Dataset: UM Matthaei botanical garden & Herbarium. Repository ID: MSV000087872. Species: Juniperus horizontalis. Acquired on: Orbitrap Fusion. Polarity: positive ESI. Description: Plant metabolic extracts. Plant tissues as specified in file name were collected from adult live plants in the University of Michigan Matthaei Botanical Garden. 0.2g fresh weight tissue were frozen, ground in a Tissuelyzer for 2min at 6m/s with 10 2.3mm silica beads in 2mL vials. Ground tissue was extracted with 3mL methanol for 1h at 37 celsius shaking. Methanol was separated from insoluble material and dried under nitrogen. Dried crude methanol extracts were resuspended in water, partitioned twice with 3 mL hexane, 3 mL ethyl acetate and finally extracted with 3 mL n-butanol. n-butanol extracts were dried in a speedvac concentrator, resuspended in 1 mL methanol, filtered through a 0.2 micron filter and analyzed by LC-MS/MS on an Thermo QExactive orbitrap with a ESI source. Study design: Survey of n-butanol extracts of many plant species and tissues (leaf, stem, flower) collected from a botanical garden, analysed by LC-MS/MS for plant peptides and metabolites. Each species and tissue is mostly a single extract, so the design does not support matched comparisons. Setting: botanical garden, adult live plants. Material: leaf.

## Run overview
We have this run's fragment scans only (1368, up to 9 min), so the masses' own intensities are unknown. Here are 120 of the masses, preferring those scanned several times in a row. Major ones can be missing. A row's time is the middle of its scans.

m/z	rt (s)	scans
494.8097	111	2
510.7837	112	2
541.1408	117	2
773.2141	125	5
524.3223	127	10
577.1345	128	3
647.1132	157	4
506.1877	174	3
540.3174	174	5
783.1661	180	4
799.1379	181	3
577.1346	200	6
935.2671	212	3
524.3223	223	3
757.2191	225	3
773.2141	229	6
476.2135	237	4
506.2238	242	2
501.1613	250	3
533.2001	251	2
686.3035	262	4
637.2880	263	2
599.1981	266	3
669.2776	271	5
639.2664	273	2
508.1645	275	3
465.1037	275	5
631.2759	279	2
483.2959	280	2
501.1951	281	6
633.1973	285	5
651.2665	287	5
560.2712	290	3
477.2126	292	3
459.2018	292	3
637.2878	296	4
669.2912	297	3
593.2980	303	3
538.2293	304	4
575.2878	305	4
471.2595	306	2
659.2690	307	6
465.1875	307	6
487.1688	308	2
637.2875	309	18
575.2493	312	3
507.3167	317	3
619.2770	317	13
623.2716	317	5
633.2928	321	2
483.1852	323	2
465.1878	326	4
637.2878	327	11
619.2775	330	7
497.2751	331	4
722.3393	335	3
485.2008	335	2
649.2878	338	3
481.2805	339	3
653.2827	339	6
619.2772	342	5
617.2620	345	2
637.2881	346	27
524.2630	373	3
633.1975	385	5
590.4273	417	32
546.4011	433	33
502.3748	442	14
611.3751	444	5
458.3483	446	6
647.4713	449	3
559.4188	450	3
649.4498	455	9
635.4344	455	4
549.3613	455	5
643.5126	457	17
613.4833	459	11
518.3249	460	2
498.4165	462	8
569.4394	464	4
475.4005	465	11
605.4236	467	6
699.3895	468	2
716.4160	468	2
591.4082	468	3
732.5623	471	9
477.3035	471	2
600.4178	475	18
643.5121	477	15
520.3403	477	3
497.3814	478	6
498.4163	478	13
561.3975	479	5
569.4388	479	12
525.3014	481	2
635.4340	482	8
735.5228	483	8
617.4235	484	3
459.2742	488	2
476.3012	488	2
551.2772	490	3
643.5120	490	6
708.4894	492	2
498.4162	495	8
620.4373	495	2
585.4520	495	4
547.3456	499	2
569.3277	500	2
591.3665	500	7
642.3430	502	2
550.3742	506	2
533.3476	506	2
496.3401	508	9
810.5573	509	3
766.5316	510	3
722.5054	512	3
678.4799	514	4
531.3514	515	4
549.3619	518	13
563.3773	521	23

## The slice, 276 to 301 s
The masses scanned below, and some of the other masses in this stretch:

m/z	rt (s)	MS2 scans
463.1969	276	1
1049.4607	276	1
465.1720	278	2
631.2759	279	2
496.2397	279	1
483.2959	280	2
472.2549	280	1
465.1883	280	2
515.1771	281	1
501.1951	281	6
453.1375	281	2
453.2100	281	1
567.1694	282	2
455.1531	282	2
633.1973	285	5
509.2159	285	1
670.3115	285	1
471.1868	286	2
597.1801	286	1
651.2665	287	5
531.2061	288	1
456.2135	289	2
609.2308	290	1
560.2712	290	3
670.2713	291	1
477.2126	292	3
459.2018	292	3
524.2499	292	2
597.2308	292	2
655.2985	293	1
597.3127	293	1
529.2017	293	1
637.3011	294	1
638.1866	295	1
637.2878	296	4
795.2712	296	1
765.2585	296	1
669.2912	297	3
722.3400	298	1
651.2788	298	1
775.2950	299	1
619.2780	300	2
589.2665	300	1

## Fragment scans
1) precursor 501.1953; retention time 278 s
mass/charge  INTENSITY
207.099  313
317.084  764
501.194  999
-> Ion formula C21H34NaO12+; adduct and structure open. (p = 0.91).
Annotated peaks:
  207.099: C10H16NaO3+
  317.084: C11H18NaO9+
  501.194: C21H34NaO12+ (precursor)

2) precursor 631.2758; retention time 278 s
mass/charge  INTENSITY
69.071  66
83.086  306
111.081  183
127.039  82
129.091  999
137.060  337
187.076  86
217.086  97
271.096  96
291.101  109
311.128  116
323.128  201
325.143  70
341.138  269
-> Candidate ion formulas, none certain: C33H43O12+, score 0.61. The first would be C33H42O12 as [M+H]+. If C33H43O12+: peaks explained: 341.138 C20H21O5+, 325.143 C20H21O4+, 323.128 C20H19O4+, 311.128 C19H19O4+, 291.101 C19H15O3+, 271.096 C16H15O4+, 217.086 C13H13O3+, 187.076 C12H11O2+, 137.060 C8H9O2+, 129.091 C7H13O2+, 127.039 C6H7O3+, 111.081 C7H11O+, 83.086 C6H11+, 69.071 C5H9+.

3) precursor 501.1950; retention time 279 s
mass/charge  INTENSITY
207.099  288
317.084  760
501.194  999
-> C21H34NaO12+; most likely C21H34O12 as [M+Na]+. No structure assigned. (p = 0.99).
Possible structures for C21H34O12 [M+Na]+ (probability):
  16% CC(C)(O)C1CC=C(C(=O)OC2OC(COC3OCC(O)C(O)C3O)C(O)C(O)C2O)CC1
  84% something else
Annotated peaks:
  207.099: C10H16NaO3+
  317.084: C11H18NaO9+
  501.194: C21H34NaO12+ (precursor)

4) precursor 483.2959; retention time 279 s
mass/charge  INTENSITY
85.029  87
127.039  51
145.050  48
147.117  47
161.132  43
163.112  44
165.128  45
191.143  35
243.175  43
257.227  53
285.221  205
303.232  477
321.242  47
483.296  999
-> C26H43O8+; most likely C26H42O8 as [M+H]+. No structure assigned. (p = 0.85).
Annotated peaks:
  85.029: C4H5O2+
  127.039: C6H7O3+
  145.050: C6H9O4+
  147.117: C11H15+
  161.132: C12H17+
  163.112: C11H15O+
  165.128: C11H17O+
  191.143: C13H19O+
  243.175: C17H23O+
  257.227: C19H29+
  285.221: C20H29O+
  303.232: C20H31O2+
  321.242: C20H33O3+
  483.296: C26H43O8+ (precursor)

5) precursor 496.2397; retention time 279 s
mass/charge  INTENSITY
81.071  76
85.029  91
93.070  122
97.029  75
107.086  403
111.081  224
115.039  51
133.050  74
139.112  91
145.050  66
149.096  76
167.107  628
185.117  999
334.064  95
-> Comes out with scan 3, and together they fit one molecule, C21H34O12, as [M+Na]+ there and [M+NH4]+ here. So this ion is probably C21H38NO12+.
Annotated peaks:
  81.071: C6H9+
  85.029: C4H5O2+
  93.070: C7H9+
  97.029: C5H5O2+
  107.086: C8H11+
  111.081: C7H11O+
  115.039: C5H7O3+
  133.050: C5H9O4+
  139.112: C9H15O+
  145.050: C6H9O4+
  149.096: C10H13O+
  167.107: C10H15O2+
  185.117: C10H17O3+

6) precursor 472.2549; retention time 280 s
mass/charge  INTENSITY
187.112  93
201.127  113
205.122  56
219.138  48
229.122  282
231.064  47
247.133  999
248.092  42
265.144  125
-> C23H38NO9+; most likely C23H34O9 as [M+NH4]+. No structure assigned. (p = 0.96). Class: Prenol lipids.
Annotated peaks:
  187.112: C13H15O+
  201.127: C14H17O+
  205.122: C13H17O2+
  219.138: C14H19O2+
  229.122: C15H17O2+
  231.064: C13H11O4+
  247.133: C15H19O3+
  248.092: C13H14NO4+
  265.144: C15H21O4+

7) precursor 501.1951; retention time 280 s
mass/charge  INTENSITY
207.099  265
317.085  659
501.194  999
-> Ion formula C21H34NaO12+; adduct and structure open. (p = 0.91).
Annotated peaks:
  207.099: C10H16NaO3+
  317.085: C11H18NaO9+
  501.194: C21H34NaO12+ (precursor)

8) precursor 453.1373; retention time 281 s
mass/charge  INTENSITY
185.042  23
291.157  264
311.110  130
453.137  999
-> C19H26NaO11+; most likely C19H26O11 as [M+Na]+. No structure assigned. This scan alone may not settle the call. (p = 0.87).
Annotated peaks:
  185.042: C6H10NaO5+
  291.157: C15H24NaO4+
  311.110: C13H20NaO7+
  453.137: C19H26NaO11+ (precursor)

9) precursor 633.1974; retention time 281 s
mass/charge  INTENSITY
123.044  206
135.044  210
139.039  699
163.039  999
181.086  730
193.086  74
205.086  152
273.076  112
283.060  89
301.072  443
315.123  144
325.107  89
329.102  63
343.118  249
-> C34H33O12+; most likely C34H32O12 as [M+H]+. No structure assigned. (p = 0.96).
Annotated peaks:
  123.044: C7H7O2+
  135.044: C8H7O2+
  139.039: C7H7O3+
  163.039: C9H7O3+
  181.086: C10H13O3+
  193.086: C11H13O3+
  205.086: C12H13O3+
  273.076: C15H13O5+
  283.060: C16H11O5+
  301.072: C16H13O6+
  315.123: C18H19O5+
  325.107: C19H17O5+
  329.102: C18H17O6+
  343.118: C19H19O6+

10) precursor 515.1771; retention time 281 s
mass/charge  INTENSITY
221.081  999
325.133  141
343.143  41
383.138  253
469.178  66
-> Candidate ion formulas, none certain: C24H27N4O9+, score 0.11.

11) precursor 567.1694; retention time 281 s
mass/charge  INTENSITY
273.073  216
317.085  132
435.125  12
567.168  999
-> C24H32NaO14+; most likely C24H32O14 as [M+Na]+. No structure assigned. (p = 0.72).
Annotated peaks:
  273.073: C13H14NaO5+
  317.085: C11H18NaO9+
  435.125: C19H24NaO10+
  567.168: C24H32NaO14+ (precursor)

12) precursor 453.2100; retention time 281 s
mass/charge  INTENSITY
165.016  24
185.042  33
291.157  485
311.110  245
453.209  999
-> Ion formula C21H34NaO9+; adduct and structure open. (p = 0.93).
Annotated peaks:
  165.016: C6H6NaO4+
  185.042: C6H10NaO5+
  291.157: C15H24NaO4+
  311.110: C13H20NaO7+
  453.209: C21H34NaO9+ (precursor)

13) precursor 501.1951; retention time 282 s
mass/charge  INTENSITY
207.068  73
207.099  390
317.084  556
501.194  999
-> C21H34NaO12+; most likely C21H34O12 as [M+Na]+. No structure assigned. (p = 0.98).
Possible structures for C21H34O12 [M+Na]+ (probability):
  16% CC(C)(O)C1CC=C(C(=O)OC2OC(COC3OCC(O)C(O)C3O)C(O)C(O)C2O)CC1
  84% something else
Annotated peaks:
  207.099: C10H16NaO3+
  317.084: C11H18NaO9+
  501.194: C21H34NaO12+ (precursor)

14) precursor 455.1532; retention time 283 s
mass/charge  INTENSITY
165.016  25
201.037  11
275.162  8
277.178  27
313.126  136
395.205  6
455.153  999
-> Candidate ion formulas, none certain: C19H28NaO11+, score 0.57. The first would be C19H28O11 as [M+Na]+. If C19H28NaO11+: peaks explained: 313.126 C13H22NaO7+, 277.178 C15H26NaO3+, 275.162 C15H24NaO3+, 201.037 C6H10NaO6+, 165.016 C6H6NaO4+.

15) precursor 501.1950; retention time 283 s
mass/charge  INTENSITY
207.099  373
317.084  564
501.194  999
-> Ion formula C21H34NaO12+; adduct and structure open. (p = 0.91).
Annotated peaks:
  207.099: C10H16NaO3+
  317.084: C11H18NaO9+
  501.194: C21H34NaO12+ (precursor)

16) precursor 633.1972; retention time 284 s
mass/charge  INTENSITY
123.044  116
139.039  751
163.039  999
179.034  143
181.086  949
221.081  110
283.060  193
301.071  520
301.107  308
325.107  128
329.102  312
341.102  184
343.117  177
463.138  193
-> C34H33O12+; most likely C34H32O12 as [M+H]+. No structure assigned. (p = 0.97).
Annotated peaks:
  123.044: C7H7O2+
  139.039: C7H7O3+
  163.039: C9H7O3+
  179.034: C9H7O4+
  181.086: C10H13O3+
  221.081: C12H13O4+
  283.060: C16H11O5+
  301.071: C16H13O6+
  301.107: C17H17O5+
  325.107: C19H17O5+
  329.102: C18H17O6+
  341.102: C19H17O6+
  343.117: C19H19O6+
  463.138: C26H23O8+

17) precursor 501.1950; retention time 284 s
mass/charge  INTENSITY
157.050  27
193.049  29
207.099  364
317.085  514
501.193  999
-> C21H34NaO12+; most likely C21H34O12 as [M+Na]+. No structure assigned. (p = 0.97).
Possible structures for C21H34O12 [M+Na]+ (probability):
  13% CC(C)(O)C1CC=C(C(=O)OC2OC(COC3OCC(O)C(O)C3O)C(O)C(O)C2O)CC1
  87% something else
Annotated peaks:
  157.050: C7H9O4+
  207.099: C10H16NaO3+
  317.085: C11H18NaO9+
  501.193: C21H34NaO12+ (precursor)

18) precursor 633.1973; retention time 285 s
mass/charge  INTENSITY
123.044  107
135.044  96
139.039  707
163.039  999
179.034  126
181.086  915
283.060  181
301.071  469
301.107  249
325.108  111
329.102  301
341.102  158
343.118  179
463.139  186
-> C34H33O12+; most likely C34H32O12 as [M+H]+. No structure assigned. (p = 0.97).
Annotated peaks:
  123.044: C7H7O2+
  135.044: C8H7O2+
  139.039: C7H7O3+
  163.039: C9H7O3+
  179.034: C9H7O4+
  181.086: C10H13O3+
  283.060: C16H11O5+
  301.071: C16H13O6+
  301.107: C17H17O5+
  325.108: C19H17O5+
  329.102: C18H17O6+
  341.102: C19H17O6+
  343.118: C19H19O6+
  463.139: C26H23O8+

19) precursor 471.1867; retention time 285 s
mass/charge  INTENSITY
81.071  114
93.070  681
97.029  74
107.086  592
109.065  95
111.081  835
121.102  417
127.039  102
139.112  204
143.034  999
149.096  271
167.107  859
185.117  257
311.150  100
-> C22H31O11+; most likely C22H30O11 as [M+H]+. No structure assigned. (p = 0.87). Class: Saccharolipids.
Possible structures for C22H30O11 [M+H]+ (probability):
  6% C=CC(C)(O)CCC=C(C)C(=O)OCC1OC(Oc2c(CO)occc2=O)C(O)C(O)C1O (in silico)
  5% CC(C)(O)C1CC=C(C(=O)OCC2OC(Oc3c(CO)occc3=O)C(O)C(O)C2O)CC1 (in silico)
  89% something else
Annotated peaks:
  81.071: C6H9+
  93.070: C7H9+
  97.029: C5H5O2+
  107.086: C8H11+
  109.065: C7H9O+
  111.081: C7H11O+
  121.102: C9H13+
  127.039: C6H7O3+
  139.112: C9H15O+
  143.034: C6H7O4+
  149.096: C10H13O+
  167.107: C10H15O2+
  185.117: C10H17O3+
  311.150: C16H23O6+

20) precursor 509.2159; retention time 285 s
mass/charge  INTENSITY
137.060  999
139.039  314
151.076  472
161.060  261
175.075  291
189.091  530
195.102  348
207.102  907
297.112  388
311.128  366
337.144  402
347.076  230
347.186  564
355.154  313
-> C29H33O8+; most likely C29H32O8 as [M+H]+. No structure assigned. (p = 0.83).
Annotated peaks:
  137.060: C8H9O2+
  139.039: C7H7O3+
  151.076: C9H11O2+
  161.060: C10H9O2+
  175.075: C11H11O2+
  189.091: C12H13O2+
  195.102: C11H15O3+
  207.102: C12H15O3+
  297.112: C18H17O4+
  311.128: C19H19O4+
  337.144: C21H21O4+
  347.076: C17H15O8+
  347.186: C20H27O5+
  355.154: C21H23O5+

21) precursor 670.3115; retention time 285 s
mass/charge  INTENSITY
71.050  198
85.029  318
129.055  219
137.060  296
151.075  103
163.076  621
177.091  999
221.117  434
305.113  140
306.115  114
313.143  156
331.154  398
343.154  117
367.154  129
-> C32H48NO14+; most likely C32H44O14 as [M+NH4]+. No structure assigned. (p = 0.98).
Annotated peaks:
  71.050: C4H7O+
  85.029: C4H5O2+
  129.055: C6H9O3+
  137.060: C8H9O2+
  151.075: C9H11O2+
  163.076: C10H11O2+
  177.091: C11H13O2+
  221.117: C13H17O3+
  313.143: C19H21O4+
  331.154: C19H23O5+
  343.154: C20H23O5+
  367.154: C22H23O5+

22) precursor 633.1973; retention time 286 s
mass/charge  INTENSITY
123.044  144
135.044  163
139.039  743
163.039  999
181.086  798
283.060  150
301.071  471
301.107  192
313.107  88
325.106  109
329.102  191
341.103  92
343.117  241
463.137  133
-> C34H33O12+; most likely C34H32O12 as [M+H]+. No structure assigned. (p = 0.97).
Annotated peaks:
  123.044: C7H7O2+
  135.044: C8H7O2+
  139.039: C7H7O3+
  163.039: C9H7O3+
  181.086: C10H13O3+
  283.060: C16H11O5+
  301.071: C16H13O6+
  301.107: C17H17O5+
  313.107: C18H17O5+
  325.106: C19H17O5+
  329.102: C18H17O6+
  341.103: C19H17O6+
  343.117: C19H19O6+
  463.137: C26H23O8+

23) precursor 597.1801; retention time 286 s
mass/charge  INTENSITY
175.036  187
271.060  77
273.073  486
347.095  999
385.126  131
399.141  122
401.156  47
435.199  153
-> Best ion formula, uncertain: C25H34NaO15+. (p = 0.79).
Annotated peaks:
  175.036: C8H8NaO3+
  271.060: C15H11O5+
  273.073: C13H14NaO5+
  347.095: C12H20NaO10+
  385.126: C19H22NaO7+
  399.141: C20H24NaO7+
  435.199: C21H32NaO8+

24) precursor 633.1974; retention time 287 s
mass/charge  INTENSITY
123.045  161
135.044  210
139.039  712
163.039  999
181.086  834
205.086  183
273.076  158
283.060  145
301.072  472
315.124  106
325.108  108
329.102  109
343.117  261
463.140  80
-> C34H33O12+; most likely C34H32O12 as [M+H]+. No structure assigned. (p = 0.96).
Annotated peaks:
  123.045: C7H7O2+
  135.044: C8H7O2+
  139.039: C7H7O3+
  163.039: C9H7O3+
  181.086: C10H13O3+
  205.086: C12H13O3+
  273.076: C15H13O5+
  283.060: C16H11O5+
  301.072: C16H13O6+
  315.124: C18H19O5+
  325.108: C19H17O5+
  329.102: C18H17O6+
  343.117: C19H19O6+
  463.140: C26H23O8+

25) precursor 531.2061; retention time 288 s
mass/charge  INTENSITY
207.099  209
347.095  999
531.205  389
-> Best ion formula, uncertain: C22H36NaO13+. (p = 0.88).
Annotated peaks:
  207.099: C10H16NaO3+
  347.095: C12H20NaO10+
  531.205: C22H36NaO13+ (precursor)

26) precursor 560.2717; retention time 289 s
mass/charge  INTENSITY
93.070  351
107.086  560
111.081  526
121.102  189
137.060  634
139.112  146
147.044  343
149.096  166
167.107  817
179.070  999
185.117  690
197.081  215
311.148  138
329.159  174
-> C26H42NO12+; most likely C26H38O12 as [M+NH4]+. No structure assigned. (p = 0.99).
Annotated peaks:
  93.070: C7H9+
  107.086: C8H11+
  111.081: C7H11O+
  121.102: C9H13+
  137.060: C8H9O2+
  139.112: C9H15O+
  147.044: C9H7O2+
  149.096: C10H13O+
  167.107: C10H15O2+
  179.070: C10H11O3+
  185.117: C10H17O3+
  197.081: C10H13O4+
  311.148: C16H23O6+
  329.159: C16H25O7+

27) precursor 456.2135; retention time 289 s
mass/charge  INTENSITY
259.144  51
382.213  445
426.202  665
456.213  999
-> Ion formula C24H30N3O6+; adduct and structure open. This scan alone may not settle the call. (p = 0.91).
Annotated peaks:
  259.144: C15H19N2O2+
  382.213: C22H28N3O3+ loss of C2H2O3
  426.202: C23H28N3O5+ loss of CH2O
  456.213: C24H30N3O6+ (precursor)

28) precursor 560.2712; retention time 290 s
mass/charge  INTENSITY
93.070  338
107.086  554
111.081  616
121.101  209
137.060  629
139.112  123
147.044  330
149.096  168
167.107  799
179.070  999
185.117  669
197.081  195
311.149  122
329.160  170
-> C26H42NO12+; most likely C26H38O12 as [M+NH4]+. No structure assigned. (p = 0.99).
Annotated peaks:
  93.070: C7H9+
  107.086: C8H11+
  111.081: C7H11O+
  121.101: C9H13+
  137.060: C8H9O2+
  139.112: C9H15O+
  147.044: C9H7O2+
  149.096: C10H13O+
  167.107: C10H15O2+
  179.070: C10H11O3+
  185.117: C10H17O3+
  197.081: C10H13O4+
  311.149: C16H23O6+
  329.160: C16H25O7+

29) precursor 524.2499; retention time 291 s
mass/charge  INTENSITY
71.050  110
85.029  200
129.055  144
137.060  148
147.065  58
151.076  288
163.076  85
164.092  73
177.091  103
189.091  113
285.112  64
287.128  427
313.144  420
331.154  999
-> [M+NH4]+ of C26H34O10. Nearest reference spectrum Icariside E4, COc1cc(C2Oc3c(OC)cc(CCCO)cc3C2CO)ccc1OC1OC(C)C(O)C(O)C1O; the fit is partial, so an isomer is as likely.
Annotated peaks:
  71.050: C4H7O+
  85.029: C4H5O2+
  129.055: C6H9O3+
  137.060: C8H9O2+
  147.065: C6H11O4+
  151.076: C9H11O2+
  163.076: C10H11O2+
  164.092: C6H14NO4+
  177.091: C11H13O2+
  287.128: C17H19O4+
  313.144: C19H21O4+
  331.154: C19H23O5+

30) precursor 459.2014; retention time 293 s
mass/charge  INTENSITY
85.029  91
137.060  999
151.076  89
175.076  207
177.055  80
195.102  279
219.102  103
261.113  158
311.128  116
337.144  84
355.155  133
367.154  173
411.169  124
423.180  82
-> Best ion formula, uncertain: C25H31O8+. (p = 0.86).
Annotated peaks:
  85.029: C4H5O2+
  137.060: C8H9O2+
  151.076: C9H11O2+
  175.076: C11H11O2+
  177.055: C10H9O3+
  195.102: C11H15O3+
  219.102: C13H15O3+
  261.113: C15H17O4+
  311.128: C19H19O4+
  337.144: C21H21O4+
  355.155: C21H23O5+
  367.154: C22H23O5+ loss of C3H8O3
  423.180: C25H27O6+ loss of 2 H2O

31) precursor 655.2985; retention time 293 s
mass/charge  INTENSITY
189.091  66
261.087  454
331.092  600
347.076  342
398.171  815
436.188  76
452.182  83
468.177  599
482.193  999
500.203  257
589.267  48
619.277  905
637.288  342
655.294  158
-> Best ion formula, uncertain: C32H47O14+. This scan alone may not settle the call. Much of the strong signal is not assigned to this ion.

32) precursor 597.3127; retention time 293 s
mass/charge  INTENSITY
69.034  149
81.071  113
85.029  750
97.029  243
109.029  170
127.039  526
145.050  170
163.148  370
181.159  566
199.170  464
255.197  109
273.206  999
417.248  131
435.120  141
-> Best ion formula, uncertain: C27H49O14+. (p = 0.76).
Annotated peaks:
  69.034: C4H5O+
  81.071: C6H9+
  85.029: C4H5O2+
  97.029: C5H5O2+
  109.029: C6H5O2+
  127.039: C6H7O3+
  145.050: C6H9O4+
  163.148: C12H19+
  181.159: C12H21O+
  199.170: C12H23O2+
  255.197: C15H27O3+
  273.206: C15H29O4+
  417.248: C21H37O8+

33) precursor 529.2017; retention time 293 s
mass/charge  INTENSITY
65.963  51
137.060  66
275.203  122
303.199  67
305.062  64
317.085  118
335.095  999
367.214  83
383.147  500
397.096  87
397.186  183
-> Best ion formula, uncertain: C26H34NaO10+. This scan alone may not settle the call. (p = 0.61).
Annotated peaks:
  137.060: C8H9O2+
  305.062: C13H14NaO7+
  317.085: C11H18NaO9+
  335.095: C11H20NaO10+
  367.214: C20H31O6+
  383.147: C20H24NaO6+
  397.186: C20H29O8+

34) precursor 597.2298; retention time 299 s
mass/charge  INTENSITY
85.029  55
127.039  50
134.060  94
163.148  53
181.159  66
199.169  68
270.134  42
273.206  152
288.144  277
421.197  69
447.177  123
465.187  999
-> Best ion formula, uncertain: C30H38NaO11+. (p = 0.57).
Annotated peaks:
  85.029: C4H5O2+
  127.039: C6H7O3+
  163.148: C12H19+
  181.159: C12H21O+
  199.169: C12H23O2+
  273.206: C15H29O4+
  447.177: C25H28NaO6+
  465.187: C25H30NaO7+

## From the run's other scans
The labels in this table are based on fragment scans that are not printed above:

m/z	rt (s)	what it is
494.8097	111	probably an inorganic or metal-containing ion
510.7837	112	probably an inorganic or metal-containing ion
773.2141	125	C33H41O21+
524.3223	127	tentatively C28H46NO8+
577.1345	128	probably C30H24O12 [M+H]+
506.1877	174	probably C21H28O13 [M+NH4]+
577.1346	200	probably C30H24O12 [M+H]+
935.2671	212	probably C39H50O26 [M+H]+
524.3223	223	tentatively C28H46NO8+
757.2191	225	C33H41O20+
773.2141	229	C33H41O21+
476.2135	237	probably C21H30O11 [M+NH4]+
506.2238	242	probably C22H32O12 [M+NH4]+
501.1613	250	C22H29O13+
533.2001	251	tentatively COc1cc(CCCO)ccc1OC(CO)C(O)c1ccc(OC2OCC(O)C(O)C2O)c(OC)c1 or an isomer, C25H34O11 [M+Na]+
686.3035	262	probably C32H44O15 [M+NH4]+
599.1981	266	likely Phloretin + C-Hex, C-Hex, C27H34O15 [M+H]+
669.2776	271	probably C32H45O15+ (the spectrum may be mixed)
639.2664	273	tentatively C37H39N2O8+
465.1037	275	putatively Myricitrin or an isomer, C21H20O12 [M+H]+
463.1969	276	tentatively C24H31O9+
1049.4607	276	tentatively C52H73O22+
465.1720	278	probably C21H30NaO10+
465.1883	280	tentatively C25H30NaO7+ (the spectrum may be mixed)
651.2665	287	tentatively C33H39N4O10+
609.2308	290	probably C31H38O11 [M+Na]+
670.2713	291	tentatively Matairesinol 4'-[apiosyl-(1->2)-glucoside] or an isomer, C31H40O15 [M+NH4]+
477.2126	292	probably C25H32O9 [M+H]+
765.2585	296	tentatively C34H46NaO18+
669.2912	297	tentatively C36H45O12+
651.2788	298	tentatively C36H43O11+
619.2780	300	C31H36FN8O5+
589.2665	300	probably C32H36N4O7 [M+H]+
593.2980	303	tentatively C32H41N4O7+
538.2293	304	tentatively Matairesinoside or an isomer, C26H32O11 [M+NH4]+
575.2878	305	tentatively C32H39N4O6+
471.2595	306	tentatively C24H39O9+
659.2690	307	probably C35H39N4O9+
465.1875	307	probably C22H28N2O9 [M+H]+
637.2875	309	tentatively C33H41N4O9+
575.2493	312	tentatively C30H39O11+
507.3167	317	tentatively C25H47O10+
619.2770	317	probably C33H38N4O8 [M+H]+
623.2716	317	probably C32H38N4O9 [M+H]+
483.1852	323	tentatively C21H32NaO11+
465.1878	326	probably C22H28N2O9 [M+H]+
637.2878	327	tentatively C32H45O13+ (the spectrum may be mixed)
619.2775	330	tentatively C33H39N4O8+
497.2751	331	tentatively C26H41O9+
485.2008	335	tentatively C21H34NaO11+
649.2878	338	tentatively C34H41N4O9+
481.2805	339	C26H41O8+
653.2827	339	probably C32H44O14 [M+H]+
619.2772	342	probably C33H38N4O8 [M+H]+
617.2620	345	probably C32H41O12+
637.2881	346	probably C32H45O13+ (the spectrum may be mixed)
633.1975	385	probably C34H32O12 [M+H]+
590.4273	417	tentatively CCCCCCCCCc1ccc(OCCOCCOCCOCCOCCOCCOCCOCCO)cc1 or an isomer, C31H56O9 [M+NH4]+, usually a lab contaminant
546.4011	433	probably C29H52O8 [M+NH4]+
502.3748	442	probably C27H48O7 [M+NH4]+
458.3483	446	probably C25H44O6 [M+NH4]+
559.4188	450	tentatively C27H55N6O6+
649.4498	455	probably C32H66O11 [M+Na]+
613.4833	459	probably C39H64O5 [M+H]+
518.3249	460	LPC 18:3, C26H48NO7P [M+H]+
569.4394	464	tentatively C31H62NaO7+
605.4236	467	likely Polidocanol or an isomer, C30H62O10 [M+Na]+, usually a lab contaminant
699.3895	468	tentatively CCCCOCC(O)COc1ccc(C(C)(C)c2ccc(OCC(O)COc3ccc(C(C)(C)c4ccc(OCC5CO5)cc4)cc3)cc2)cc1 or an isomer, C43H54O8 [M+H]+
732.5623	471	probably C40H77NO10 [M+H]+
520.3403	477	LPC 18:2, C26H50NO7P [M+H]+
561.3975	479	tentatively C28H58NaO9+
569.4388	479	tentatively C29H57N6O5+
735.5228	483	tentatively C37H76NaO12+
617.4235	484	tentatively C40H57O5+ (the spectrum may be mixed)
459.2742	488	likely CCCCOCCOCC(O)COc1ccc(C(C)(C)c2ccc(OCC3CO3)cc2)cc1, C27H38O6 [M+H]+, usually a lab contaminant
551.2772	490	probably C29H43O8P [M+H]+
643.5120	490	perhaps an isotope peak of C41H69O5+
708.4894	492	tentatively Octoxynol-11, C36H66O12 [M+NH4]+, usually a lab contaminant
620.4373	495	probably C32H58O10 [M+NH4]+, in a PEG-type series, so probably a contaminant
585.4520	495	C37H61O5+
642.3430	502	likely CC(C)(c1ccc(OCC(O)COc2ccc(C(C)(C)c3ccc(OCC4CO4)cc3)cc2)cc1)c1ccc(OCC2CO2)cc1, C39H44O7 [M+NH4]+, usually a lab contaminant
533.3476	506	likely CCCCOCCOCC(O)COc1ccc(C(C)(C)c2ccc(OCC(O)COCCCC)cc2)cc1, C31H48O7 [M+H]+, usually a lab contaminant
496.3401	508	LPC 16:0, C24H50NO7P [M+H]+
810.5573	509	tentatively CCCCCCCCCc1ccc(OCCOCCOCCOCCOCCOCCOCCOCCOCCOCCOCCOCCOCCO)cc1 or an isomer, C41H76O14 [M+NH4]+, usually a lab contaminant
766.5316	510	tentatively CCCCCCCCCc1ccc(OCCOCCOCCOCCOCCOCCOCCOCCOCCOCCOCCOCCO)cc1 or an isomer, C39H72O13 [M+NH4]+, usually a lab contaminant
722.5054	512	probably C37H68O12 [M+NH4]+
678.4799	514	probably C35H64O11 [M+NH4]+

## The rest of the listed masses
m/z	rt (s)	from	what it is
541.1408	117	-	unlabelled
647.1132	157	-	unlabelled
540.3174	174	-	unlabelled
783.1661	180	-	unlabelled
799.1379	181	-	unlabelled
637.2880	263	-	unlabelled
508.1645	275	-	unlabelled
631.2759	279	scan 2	unlabelled
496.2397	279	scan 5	probably C21H34O12 [M+NH4]+
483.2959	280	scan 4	probably C26H42O8 [M+H]+
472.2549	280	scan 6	probably C23H34O9 [M+NH4]+
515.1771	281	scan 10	unlabelled
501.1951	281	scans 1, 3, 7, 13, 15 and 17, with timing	probably [M+Na]+ of the molecule that gives 496.2397 (C21H34O12)
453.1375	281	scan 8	probably C19H26O11 [M+Na]+
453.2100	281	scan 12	C21H34NaO9+
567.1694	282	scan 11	probably C24H32O14 [M+Na]+
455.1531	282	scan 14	unlabelled
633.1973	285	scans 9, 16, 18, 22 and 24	probably C34H32O12 [M+H]+
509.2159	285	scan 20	probably C29H32O8 [M+H]+
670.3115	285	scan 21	probably C32H44O14 [M+NH4]+
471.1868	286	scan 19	probably C22H30O11 [M+H]+
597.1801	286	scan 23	tentatively C25H34NaO15+
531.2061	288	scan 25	tentatively C22H36NaO13+
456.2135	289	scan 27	probably C24H30N3O6+
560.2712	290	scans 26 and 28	probably C26H38O12 [M+NH4]+
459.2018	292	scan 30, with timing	probably [M+H-H2O]+ of the molecule that gives 477.2126 (C25H32O9)
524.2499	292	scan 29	tentatively Icariside E4 or an isomer, C26H34O10 [M+NH4]+
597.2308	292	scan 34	tentatively C30H38NaO11+
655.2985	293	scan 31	tentatively C32H47O14+ (the spectrum may be mixed)
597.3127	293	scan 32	tentatively C27H49O14+
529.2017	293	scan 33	tentatively C26H34NaO10+
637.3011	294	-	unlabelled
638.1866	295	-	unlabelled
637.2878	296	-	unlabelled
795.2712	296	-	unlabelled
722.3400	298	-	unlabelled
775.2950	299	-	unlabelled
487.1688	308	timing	probably [M+Na]+ of the molecule that gives 465.1875 (C22H28N2O9)
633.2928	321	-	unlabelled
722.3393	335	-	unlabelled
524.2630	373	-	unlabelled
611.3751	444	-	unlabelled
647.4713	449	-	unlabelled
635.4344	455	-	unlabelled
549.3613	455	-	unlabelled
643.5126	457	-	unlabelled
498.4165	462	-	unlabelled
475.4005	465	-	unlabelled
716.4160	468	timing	probably [M+NH4]+ of the molecule that gives 699.3895 (C43H54O8)
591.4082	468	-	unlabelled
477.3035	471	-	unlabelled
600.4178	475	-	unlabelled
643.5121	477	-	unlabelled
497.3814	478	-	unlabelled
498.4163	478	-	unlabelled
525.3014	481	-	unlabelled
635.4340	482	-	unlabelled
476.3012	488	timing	probably [M+NH4]+ of the molecule that gives 459.2742 (C27H38O6), usually a lab contaminant
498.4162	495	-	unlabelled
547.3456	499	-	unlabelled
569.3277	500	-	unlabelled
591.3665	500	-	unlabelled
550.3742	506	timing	probably [M+NH4]+ of the molecule that gives 533.3476 (C31H48O7), usually a lab contaminant
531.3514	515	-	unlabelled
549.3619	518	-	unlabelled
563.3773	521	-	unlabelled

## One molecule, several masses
- At 279 s, 2 masses probably come from one molecule, C21H34O12: 496.2397 [M+NH4]+ and 501.1951 [M+Na]+.
- At 292 s, 2 masses probably come from one molecule, C25H32O9: 477.2126 [M+H]+ and 459.2018 [M+H-H2O]+.
- At 307 s, 2 masses probably come from one molecule, C22H28N2O9: 465.1875 [M+H]+ and 487.1688 [M+Na]+.
- At 468 s, 2 masses probably come from one molecule, tentatively CCCCOCC(O)COc1ccc(C(C)(C)c2ccc(OCC(O)COc3ccc(C(C)(C)c4ccc(OCC5CO5)cc4)cc3)cc2)cc1 or an isomer (C43H54O8): 699.3895 [M+H]+ and 716.4160 [M+NH4]+.
- At 488 s, 2 masses probably come from one molecule, likely CCCCOCCOCC(O)COc1ccc(C(C)(C)c2ccc(OCC3CO3)cc2)cc1 (C27H38O6), usually a lab contaminant: 459.2742 [M+H]+ and 476.3012 [M+NH4]+.
- At 506 s, 2 masses probably come from one molecule, likely CCCCOCCOCC(O)COc1ccc(C(C)(C)c2ccc(OCC(O)COCCCC)cc2)cc1 (C31H48O7), usually a lab contaminant: 533.3476 [M+H]+ and 550.3742 [M+NH4]+.